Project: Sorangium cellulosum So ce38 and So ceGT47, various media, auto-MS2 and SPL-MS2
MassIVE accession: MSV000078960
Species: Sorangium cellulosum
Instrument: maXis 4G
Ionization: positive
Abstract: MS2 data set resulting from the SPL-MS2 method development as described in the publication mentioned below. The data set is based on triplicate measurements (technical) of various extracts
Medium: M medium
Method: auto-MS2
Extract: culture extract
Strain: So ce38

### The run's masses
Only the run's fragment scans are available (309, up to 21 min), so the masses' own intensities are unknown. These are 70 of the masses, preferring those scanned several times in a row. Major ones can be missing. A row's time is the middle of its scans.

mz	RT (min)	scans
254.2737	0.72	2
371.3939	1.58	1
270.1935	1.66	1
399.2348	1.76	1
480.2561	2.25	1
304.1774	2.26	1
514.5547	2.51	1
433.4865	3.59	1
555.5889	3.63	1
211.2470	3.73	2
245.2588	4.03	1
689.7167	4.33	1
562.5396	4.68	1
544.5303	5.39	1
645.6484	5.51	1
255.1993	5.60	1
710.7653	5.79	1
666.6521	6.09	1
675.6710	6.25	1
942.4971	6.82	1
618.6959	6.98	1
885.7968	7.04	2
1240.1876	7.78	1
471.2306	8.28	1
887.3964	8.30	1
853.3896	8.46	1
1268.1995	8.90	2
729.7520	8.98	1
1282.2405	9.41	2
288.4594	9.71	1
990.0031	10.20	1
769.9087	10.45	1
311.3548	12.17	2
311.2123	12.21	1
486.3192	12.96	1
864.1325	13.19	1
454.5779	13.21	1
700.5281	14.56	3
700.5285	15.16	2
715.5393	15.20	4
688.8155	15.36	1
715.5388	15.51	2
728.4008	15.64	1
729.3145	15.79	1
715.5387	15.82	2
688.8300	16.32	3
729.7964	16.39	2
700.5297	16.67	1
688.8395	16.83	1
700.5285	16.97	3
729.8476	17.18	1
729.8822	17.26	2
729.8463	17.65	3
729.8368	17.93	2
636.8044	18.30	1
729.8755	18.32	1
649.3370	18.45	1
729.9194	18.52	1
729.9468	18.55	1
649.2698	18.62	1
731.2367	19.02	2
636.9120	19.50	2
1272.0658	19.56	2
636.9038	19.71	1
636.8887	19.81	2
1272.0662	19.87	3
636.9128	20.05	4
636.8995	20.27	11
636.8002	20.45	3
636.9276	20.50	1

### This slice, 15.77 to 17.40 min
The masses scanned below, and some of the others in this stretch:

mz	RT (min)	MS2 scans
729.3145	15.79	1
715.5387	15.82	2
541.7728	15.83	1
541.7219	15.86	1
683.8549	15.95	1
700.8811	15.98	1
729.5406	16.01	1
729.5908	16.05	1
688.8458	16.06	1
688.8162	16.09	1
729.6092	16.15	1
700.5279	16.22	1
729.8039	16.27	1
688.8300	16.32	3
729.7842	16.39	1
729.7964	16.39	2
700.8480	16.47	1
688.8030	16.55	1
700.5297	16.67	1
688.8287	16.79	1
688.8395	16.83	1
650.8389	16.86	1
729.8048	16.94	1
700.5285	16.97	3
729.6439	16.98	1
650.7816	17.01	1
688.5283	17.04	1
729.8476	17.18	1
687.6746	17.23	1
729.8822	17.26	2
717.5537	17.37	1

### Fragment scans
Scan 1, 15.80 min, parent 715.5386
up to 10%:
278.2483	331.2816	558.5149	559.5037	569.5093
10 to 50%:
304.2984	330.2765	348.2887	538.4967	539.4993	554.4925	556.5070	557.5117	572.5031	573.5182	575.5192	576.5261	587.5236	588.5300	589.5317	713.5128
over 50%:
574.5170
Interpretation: Ion C39H76N2O7P+, likely [M+H]+ of C39H75N2O7P; structure open. Estimated probability 0.87.
Peak assignments:
574.5170 C37H68NO3+
572.5031 C37H66NO3+
556.5070 C37H66NO2+
554.4925 C37H64NO2+
539.4993 C34H67O4+
538.4967 C37H64NO+
348.2887 C22H38NO2+
331.2816 C19H39O4+
304.2984 C21H38N+
278.2483 C18H32NO+

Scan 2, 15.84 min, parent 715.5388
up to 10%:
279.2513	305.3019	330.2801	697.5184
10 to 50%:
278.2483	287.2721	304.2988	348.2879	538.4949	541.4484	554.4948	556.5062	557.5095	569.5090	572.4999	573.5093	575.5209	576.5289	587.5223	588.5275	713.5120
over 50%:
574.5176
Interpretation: Ion C39H76N2O7P+, likely [M+H]+ of C39H75N2O7P; structure open. Estimated probability 0.88.
Peak assignments:
574.5176 C37H68NO3+
556.5062 C37H66NO2+
554.4948 C37H64NO2+
348.2879 C22H38NO2+
330.2801 C22H36NO+
304.2988 C21H38N+
287.2721 C21H35+
278.2483 C18H32NO+

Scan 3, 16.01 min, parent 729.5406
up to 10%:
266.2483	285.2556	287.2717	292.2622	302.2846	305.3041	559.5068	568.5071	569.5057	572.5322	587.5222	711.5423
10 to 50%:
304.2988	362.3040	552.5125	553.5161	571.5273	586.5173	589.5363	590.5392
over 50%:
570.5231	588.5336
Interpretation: Tentative formulas, best first: C43H73N2O7+ 0.08.

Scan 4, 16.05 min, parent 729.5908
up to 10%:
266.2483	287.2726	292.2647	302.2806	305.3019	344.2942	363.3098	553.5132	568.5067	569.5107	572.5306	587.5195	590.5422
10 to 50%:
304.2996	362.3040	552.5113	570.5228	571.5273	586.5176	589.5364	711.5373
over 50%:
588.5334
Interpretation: Tentative formulas, best first: C41H82N2O6P+ 0.12.

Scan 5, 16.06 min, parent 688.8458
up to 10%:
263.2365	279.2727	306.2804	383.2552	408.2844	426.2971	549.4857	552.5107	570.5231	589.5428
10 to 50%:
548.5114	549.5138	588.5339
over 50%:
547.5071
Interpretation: Likely inorganic or metal-containing ion. Estimated probability 0.80.

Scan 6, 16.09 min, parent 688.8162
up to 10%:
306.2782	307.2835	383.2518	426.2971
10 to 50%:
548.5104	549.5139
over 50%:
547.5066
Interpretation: Likely inorganic or metal-containing ion. Estimated probability 0.80.

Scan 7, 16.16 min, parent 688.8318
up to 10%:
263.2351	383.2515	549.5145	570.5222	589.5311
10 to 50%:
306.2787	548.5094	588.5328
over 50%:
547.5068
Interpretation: Likely inorganic or metal-containing ion. Estimated probability 0.80.

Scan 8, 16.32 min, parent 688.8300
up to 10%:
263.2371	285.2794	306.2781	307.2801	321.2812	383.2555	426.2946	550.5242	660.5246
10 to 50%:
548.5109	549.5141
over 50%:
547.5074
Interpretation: Likely inorganic or metal-containing ion. Estimated probability 0.80.

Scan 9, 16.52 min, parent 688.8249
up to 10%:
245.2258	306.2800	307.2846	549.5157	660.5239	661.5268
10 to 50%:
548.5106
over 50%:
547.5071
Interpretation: Likely inorganic or metal-containing ion. Estimated probability 0.80.

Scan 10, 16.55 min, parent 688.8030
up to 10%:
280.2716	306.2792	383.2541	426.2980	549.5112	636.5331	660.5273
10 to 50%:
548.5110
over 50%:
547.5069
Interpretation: Likely inorganic or metal-containing ion. Estimated probability 0.80.

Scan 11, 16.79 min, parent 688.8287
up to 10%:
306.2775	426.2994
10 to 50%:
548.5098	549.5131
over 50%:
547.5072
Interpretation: Likely inorganic or metal-containing ion. Estimated probability 0.80.

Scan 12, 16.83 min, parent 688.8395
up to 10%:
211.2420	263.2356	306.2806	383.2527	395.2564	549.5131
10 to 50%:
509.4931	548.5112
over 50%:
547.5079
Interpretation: Likely inorganic or metal-containing ion. Estimated probability 0.80.

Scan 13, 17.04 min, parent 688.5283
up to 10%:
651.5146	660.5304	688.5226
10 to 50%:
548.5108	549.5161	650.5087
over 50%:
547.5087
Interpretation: Ion C38H75NO7P+, likely [M+H]+ of C38H74NO7P; structure open. Estimated probability 0.98. Likely class: Glycerophospholipids.
Peak assignments:
688.5226 C38H75NO7P+ (precursor)
660.5304 C37H75NO6P+ (CO lost)
650.5087 C35H73NO7P+ (C3H2 lost)
547.5087 C36H67O3+

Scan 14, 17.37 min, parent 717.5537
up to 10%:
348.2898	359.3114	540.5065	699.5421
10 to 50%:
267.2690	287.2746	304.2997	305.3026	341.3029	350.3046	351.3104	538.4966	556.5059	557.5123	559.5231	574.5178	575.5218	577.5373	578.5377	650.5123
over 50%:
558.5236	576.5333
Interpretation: Ion C39H78N2O7P+, likely [M+H]+ of C39H77N2O7P; structure open. Estimated probability 0.94.
Peak assignments:
699.5421 C39H76N2O6P+ (H2O lost)
650.5123 C35H73NO7P+ (C4H5N lost)
576.5333 C37H70NO3+
574.5178 C37H68NO3+
558.5236 C37H68NO2+
538.4966 C37H64NO+
350.3046 C22H40NO2+
348.2898 C22H38NO2+
341.3029 C21H41O3+
304.2997 C21H38N+
287.2746 C21H35+
267.2690 C18H35O+

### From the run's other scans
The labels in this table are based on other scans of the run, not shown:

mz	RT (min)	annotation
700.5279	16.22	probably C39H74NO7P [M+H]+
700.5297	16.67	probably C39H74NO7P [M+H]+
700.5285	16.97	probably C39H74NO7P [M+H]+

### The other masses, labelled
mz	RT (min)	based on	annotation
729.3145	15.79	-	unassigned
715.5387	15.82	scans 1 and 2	probably C39H75N2O7P [M+H]+
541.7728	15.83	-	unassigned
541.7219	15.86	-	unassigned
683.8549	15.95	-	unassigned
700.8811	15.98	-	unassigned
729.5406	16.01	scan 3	unassigned
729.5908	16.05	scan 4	unassigned
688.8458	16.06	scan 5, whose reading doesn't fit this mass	unassigned
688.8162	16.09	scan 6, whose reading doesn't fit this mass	unassigned
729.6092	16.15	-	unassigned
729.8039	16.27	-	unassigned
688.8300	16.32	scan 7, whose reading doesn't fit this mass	unassigned
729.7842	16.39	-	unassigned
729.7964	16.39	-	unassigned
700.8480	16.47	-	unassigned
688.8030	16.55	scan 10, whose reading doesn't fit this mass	unassigned
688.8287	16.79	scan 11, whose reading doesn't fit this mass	unassigned
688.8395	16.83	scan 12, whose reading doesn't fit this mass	unassigned
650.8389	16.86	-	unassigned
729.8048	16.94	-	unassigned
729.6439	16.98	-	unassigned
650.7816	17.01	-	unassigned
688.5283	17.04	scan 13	probably C38H74NO7P [M+H]+
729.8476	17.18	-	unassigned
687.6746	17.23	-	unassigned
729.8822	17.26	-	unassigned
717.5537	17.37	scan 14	probably C39H77N2O7P [M+H]+